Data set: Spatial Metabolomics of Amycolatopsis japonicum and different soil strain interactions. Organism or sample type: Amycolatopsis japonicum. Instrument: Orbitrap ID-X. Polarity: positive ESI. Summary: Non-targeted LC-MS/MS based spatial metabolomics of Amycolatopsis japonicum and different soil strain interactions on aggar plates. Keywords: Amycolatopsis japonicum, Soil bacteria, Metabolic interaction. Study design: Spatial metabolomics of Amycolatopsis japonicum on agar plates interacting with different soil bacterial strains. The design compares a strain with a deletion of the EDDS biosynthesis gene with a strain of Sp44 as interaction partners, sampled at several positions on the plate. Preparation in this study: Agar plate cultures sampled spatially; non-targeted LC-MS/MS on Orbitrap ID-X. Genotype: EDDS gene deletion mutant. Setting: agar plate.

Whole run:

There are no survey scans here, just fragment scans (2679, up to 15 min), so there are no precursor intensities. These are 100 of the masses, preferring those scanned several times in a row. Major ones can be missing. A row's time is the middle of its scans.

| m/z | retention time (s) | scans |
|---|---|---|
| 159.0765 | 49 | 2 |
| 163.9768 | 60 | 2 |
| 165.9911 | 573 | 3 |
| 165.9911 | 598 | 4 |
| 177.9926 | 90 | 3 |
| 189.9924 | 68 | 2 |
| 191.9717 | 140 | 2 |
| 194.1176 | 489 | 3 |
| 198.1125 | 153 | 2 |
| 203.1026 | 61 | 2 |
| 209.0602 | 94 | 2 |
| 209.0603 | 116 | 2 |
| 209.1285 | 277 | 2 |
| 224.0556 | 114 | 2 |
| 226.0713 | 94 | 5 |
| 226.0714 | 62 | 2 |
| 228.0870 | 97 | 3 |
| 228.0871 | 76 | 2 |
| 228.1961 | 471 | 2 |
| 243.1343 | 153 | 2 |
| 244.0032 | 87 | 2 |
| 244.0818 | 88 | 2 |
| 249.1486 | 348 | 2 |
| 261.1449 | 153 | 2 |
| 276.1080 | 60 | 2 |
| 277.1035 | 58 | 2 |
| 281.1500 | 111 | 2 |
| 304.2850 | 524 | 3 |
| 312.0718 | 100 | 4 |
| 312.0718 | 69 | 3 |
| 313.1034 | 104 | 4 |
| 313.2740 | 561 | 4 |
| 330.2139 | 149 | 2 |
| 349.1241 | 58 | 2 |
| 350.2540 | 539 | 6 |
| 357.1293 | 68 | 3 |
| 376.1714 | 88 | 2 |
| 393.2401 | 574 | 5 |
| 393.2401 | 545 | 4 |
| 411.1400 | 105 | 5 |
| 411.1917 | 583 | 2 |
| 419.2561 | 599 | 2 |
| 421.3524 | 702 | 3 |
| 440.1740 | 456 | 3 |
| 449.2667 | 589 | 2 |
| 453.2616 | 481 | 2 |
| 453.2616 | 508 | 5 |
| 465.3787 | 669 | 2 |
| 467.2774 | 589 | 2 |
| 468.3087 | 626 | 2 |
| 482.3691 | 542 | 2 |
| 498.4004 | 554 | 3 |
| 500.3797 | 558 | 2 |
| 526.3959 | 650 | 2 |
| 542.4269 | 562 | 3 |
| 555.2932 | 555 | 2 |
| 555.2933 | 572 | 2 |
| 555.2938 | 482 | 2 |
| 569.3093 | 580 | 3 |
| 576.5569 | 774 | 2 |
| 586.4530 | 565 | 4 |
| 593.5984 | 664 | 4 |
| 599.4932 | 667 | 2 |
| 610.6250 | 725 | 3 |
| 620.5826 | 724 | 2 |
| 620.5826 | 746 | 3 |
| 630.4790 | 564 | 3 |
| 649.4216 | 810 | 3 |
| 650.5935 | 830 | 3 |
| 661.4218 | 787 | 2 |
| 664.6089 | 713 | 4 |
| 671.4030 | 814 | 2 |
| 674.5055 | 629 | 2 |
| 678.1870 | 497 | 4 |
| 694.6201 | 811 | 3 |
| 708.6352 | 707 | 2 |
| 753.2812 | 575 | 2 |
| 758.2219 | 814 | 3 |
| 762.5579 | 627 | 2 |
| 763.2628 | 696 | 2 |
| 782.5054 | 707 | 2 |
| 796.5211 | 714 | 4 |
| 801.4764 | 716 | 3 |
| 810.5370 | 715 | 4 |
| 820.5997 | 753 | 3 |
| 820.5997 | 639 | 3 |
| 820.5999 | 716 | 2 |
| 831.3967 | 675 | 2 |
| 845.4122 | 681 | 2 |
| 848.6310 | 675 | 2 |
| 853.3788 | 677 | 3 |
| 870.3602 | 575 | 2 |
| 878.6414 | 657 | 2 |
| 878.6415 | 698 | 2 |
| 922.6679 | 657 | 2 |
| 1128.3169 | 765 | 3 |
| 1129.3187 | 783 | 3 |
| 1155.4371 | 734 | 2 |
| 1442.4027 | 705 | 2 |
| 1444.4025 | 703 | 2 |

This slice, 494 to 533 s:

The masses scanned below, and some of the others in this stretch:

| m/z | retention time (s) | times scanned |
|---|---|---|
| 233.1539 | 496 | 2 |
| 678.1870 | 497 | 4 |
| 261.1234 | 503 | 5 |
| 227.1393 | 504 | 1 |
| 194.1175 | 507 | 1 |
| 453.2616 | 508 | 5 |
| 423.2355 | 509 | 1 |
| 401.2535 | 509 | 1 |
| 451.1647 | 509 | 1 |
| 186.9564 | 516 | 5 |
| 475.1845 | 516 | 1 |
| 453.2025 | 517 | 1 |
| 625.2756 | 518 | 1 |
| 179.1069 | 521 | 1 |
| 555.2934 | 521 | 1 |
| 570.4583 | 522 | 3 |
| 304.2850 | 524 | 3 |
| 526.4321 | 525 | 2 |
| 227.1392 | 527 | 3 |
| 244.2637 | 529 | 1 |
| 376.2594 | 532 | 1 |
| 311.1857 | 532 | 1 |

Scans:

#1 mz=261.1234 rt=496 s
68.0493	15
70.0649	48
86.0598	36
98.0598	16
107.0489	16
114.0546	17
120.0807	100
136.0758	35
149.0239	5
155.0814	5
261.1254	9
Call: Ion C14H17N2O3+, likely [M+H]+ of C14H16N2O3; structure open. (p = 0.94)

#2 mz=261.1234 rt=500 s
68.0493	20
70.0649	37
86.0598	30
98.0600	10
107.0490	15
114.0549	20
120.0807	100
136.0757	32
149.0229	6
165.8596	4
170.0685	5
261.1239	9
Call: Composition C14H17N2O3+; not identified further. (p = 1.00) Class: Carboxylic acids and derivatives.

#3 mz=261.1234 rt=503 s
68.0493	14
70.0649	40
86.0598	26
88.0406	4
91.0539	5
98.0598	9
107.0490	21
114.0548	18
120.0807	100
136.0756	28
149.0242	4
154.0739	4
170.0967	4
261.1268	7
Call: Peaks explained: 136.0756 C8H10NO+, 120.0807 C8H10N+, 114.0548 C5H8NO2+, 107.0490 C7H7O+, 86.0598 C4H8NO+, 70.0649 C4H8N+. Composition C14H17N2O3+; not identified further. (p = 1.00) Class: Carboxylic acids and derivatives.

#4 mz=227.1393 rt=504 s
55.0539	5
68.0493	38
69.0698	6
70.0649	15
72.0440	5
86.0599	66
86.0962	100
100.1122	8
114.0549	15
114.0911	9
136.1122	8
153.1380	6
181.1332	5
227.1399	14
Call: Fragments: 86.0962 C5H12N+, 86.0599 C4H8NO+, 70.0649 C4H8N+, 68.0493 C4H6N+. Level 3: C11H18N2O3 | [M+H]+ | cyclo(L-Leu-L-4-Hyp) or isomer | CC(C)CC1NC(=O)C2CC(O)CN2C1=O

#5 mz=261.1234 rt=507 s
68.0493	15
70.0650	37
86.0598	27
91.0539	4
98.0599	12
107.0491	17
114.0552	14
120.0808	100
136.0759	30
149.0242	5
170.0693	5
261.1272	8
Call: Peaks explained: 120.0808 C8H10N+, 70.0650 C4H8N+. Composition C14H17N2O3+; not identified further. (p = 1.00)

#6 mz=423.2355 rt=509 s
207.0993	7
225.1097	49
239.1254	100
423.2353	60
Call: Fragment formulas: 239.1254 C11H20NaO4+, 225.1097 C10H18NaO4+, 207.0993 C10H16NaO3+. Tentatively Bonactin, CCC(O)CC1CCC(C(C)C(=O)OC(C)CC2CCC(C(C)C(=O)O)O2)O1 (C21H36O7, [M+Na]+). (p = 0.61).
Ranked candidates for C21H36O7 [M+Na]+:
- Bonactin, CCC(O)CC1CCC(C(C)C(=O)OC(C)CC2CCC(C(C)C(=O)O)O2)O1 (0.61)
- homononactyl nonactate, CCC(CC1CCC(C(C)C(=O)O)O1)OC(=O)C(C)C1CCC(CC(C)O)O1 (0.12)
- Feigrisolide C, CCC(O)CC1CCC(O)C(C)C(=O)OC(C)CC2CCC(O2)C(C)C(=O)O1 (0.05)
- COC(=O)C(C)C1CCC(CC(C)OC(=O)C(C)C2CCC(CC(C)O)O2)O1 (in silico) (0.03)
- something else (0.19)

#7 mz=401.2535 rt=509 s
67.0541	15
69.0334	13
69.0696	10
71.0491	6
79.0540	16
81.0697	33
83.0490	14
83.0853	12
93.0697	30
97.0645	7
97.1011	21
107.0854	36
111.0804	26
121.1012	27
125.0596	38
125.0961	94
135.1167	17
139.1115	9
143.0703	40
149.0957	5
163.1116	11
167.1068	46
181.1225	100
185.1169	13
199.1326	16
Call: Appears at about the same time as scan 6, and together they fit one molecule, C21H36O7, as [M+Na]+ there and [M+H]+ here. So this ion is probably C21H37O7+.
Ranked candidates for C21H36O7 [M+H]+:
- Bonactin, CCC(O)CC1CCC(C(C)C(=O)OC(C)CC2CCC(C(C)C(=O)O)O2)O1 (0.46)
- Feigrisolide C, CCC(O)CC1CCC(O)C(C)C(=O)OC(C)CC2CCC(O2)C(C)C(=O)O1 (0.16)
- homononactyl nonactate, CCC(CC1CCC(C(C)C(=O)O)O1)OC(=O)C(C)C1CCC(CC(C)O)O1 (0.11)
- something else (0.27)

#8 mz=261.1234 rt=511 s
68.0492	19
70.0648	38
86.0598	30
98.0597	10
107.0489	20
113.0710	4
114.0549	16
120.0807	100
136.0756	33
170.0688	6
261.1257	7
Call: Fragment formulas: 120.0807 C8H10N+, 70.0648 C4H8N+. Ion C14H17N2O3+, likely [M+H]+ of C14H16N2O3; structure open. (p = 0.94) Class: Carboxylic acids and derivatives.

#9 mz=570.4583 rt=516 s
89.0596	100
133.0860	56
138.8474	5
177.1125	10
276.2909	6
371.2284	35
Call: Ion C29H64NO9+, likely [M+NH4]+ of C29H60O9; structure open. (p = 0.95). Class: Organooxygen compounds.
Ranked candidates for C29H60O9 [M+NH4]+:
- CCCCCCCCCCCC(C)OCCOCCOCCOCCOCCOCCOCCOCCO (0.26)
- CCCCCCCCCCCCCOCCOCCOCCOCCOCCOCCOCCOCCO (0.14)
- CCCCCCCCCCC(CC)OCCOCCOCCOCCOCCOCCOCCOCCO (in silico) (0.04)
- CCCCCCC(CCCCCC)OCCOCCOCCOCCOCCOCCOCCOCCO (in silico) (0.03)
- something else (0.53)

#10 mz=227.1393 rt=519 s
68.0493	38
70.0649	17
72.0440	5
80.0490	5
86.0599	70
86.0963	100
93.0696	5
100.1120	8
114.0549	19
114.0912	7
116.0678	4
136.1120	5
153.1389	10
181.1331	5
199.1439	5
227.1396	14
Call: Formula C11H18N2O3, ion [M+H]+. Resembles cyclo(L-Leu-L-4-Hyp) (CC(C)CC1NC(=O)C2CC(O)CN2C1=O) but not peak for peak; possibly an isomer.

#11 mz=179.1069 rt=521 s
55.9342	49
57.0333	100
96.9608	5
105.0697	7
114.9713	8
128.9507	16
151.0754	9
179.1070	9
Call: Fragments: 151.0754 C9H11O2+, 105.0697 C8H9+, 57.0333 C3H5O+. Ion C11H15O2+, likely [M+H]+ of C11H14O2; structure open. (p = 0.83)

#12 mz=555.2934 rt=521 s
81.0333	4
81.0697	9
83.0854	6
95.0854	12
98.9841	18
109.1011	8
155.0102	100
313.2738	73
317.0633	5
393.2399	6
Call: Probably LPI 16:0, C25H49O12P, as [M+H-H2O]+. (p = 0.83)

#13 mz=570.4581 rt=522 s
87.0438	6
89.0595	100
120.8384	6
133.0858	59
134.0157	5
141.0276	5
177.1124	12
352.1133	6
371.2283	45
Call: Assigned product ions: 371.2283 C16H35O9+, 177.1124 C8H17O4+, 133.0858 C6H13O3+, 89.0595 C4H9O2+, 87.0438 C4H7O2+. Ion C29H64NO9+, likely [M+NH4]+ of C29H60O9; structure open. (p = 0.95). Class: Organooxygen compounds.
Ranked candidates for C29H60O9 [M+NH4]+:
- CCCCCCCCCCCC(C)OCCOCCOCCOCCOCCOCCOCCOCCO (0.26)
- CCCCCCCCCCCCCOCCOCCOCCOCCOCCOCCOCCOCCO (0.14)
- CCCCCCCCCCC(CC)OCCOCCOCCOCCOCCOCCOCCOCCO (in silico) (0.04)
- CCCCCCC(CCCCCC)OCCOCCOCCOCCOCCOCCOCCOCCO (in silico) (0.03)
- something else (0.53)

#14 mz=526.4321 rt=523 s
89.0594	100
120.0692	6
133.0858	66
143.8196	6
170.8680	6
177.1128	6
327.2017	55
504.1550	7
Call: Ion C27H60NO8+, likely [M+NH4]+ of C27H56O8; structure open. (p = 0.97).
Ranked candidates for C27H56O8 [M+NH4]+:
- CCCCCCCCCCCCCOCCOCCOCCOCCOCCOCCOCCO (0.19)
- CCCCCCCCCCCC(C)OCCOCCOCCOCCOCCOCCOCCO (in silico) (0.10)
- something else (0.71)

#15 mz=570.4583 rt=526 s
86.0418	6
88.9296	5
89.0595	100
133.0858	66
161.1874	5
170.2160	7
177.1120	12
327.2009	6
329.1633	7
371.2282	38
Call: Ion C29H64NO9+, likely [M+NH4]+ of C29H60O9; structure open. (p = 0.94). Class: Organooxygen compounds.
Ranked candidates for C29H60O9 [M+NH4]+:
- CCCCCCCCCCCC(C)OCCOCCOCCOCCOCCOCCOCCOCCO (0.26)
- CCCCCCCCCCCCCOCCOCCOCCOCCOCCOCCOCCOCCO (0.14)
- CCCCCCCCCCC(CC)OCCOCCOCCOCCOCCOCCOCCOCCO (in silico) (0.04)
- CCCCCCC(CCCCCC)OCCOCCOCCOCCOCCOCCOCCOCCO (in silico) (0.03)
- something else (0.53)

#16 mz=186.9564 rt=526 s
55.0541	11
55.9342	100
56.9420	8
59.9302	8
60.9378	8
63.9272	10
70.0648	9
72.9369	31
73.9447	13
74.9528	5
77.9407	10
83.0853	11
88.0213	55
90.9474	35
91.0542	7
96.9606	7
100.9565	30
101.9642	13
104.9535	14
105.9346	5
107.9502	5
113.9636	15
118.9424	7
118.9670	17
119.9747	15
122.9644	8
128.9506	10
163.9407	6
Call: Likely inorganic or metal-containing ion. (p = 0.80)

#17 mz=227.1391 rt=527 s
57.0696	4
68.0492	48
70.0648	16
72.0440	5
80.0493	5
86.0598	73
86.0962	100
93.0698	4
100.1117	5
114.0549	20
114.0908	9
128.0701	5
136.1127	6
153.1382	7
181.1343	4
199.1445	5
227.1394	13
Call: Tentative: cyclo(L-Leu-L-4-Hyp) (C11H18N2O3, [M+H]+), C(C)(C)CC1NC(=O)C2CC(O)CN2C1=O, or a close isomer.

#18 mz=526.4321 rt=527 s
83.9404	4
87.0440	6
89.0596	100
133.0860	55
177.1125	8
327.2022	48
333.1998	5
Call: Ion C27H60NO8+, likely [M+NH4]+ of C27H56O8; structure open. (p = 0.98). Class: Organooxygen compounds.
Ranked candidates for C27H56O8 [M+NH4]+:
- CCCCCCCCCCCCCOCCOCCOCCOCCOCCOCCOCCO (0.19)
- CCCCCCCCCCCC(C)OCCOCCOCCOCCOCCOCCOCCO (in silico) (0.10)
- something else (0.71)

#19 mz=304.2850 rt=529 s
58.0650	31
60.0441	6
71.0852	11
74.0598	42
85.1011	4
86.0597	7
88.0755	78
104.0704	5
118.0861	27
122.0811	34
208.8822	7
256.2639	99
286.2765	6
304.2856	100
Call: Assigned ions: 256.2639 C16H34NO+, 88.0755 C4H10NO+, 74.0598 C3H8NO+. Tentatively N,N-bis(2-hydroxyethyl)tridecan-1-amine oxide, CCCCCCCCCCCCC[N+]([O-])(CCO)CCO or a related isomer (C17H37NO3, [M+H]+). (p = 0.54) Class: Organonitrogen compounds.

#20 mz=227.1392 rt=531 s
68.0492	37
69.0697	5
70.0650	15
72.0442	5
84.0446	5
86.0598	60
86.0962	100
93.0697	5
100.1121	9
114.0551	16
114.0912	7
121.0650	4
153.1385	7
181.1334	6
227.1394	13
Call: Formula C11H18N2O3, ion [M+H]+. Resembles cyclo(L-Leu-L-4-Hyp) (CC(C)CC1NC(=O)C2CC(O)CN2C1=O) but not peak for peak; possibly an isomer.

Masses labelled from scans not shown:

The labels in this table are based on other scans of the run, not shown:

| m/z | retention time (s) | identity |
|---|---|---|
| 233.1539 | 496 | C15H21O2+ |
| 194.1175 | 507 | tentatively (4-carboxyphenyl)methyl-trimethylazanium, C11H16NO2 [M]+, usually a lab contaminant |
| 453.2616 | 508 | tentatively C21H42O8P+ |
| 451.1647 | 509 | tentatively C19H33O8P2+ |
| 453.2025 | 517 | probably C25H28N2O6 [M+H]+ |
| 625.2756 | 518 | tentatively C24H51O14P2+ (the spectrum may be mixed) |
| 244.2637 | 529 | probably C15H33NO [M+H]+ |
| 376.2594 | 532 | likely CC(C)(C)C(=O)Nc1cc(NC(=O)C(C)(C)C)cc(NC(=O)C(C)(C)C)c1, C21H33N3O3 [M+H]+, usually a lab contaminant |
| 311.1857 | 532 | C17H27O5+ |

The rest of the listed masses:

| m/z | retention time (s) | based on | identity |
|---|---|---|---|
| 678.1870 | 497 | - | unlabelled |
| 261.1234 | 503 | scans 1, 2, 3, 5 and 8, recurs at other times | probably C14H16N2O3 [M+H]+ (perhaps background, or a peak's tail) |
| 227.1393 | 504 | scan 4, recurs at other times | tentatively cyclo(L-Leu-L-4-Hyp) or an isomer, C11H18N2O3 [M+H]+ (perhaps background, or a peak's tail) |
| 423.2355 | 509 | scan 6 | tentatively Bonactin, C21H36O7 [M+Na]+ |
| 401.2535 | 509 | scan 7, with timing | probably [M+H]+ of the molecule that gives 423.2355 (tentatively Bonactin) |
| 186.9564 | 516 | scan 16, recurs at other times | probably an inorganic or metal-containing ion (perhaps background, or a peak's tail) |
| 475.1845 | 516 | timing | probably [M+Na]+ of the molecule that gives 453.2025 (C25H28N2O6) |
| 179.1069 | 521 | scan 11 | probably C11H14O2 [M+H]+ |
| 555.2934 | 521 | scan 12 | likely LPI 16:0, C25H49O12P [M+H-H2O]+ |
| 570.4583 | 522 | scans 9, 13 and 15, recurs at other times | probably C29H60O9 [M+NH4]+ (perhaps background, or a peak's tail) |
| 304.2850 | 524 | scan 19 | tentatively N,N-bis(2-hydroxyethyl)tridecan-1-amine oxide or an isomer, C17H37NO3 [M+H]+, usually a lab contaminant |
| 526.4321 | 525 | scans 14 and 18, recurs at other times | probably C27H56O8 [M+NH4]+ (perhaps background, or a peak's tail) |
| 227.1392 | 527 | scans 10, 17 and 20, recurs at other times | tentatively cyclo(L-Leu-L-4-Hyp) or an isomer, C11H18N2O3 [M+H]+ (perhaps background, or a peak's tail) |

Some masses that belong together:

- At 509 s, 2 masses probably come from one molecule, tentatively Bonactin (C21H36O7): 423.2355 [M+Na]+ and 401.2535 [M+H]+.
- At 517 s, 2 masses probably come from one molecule, C25H28N2O6: 453.2025 [M+H]+ and 475.1845 [M+Na]+.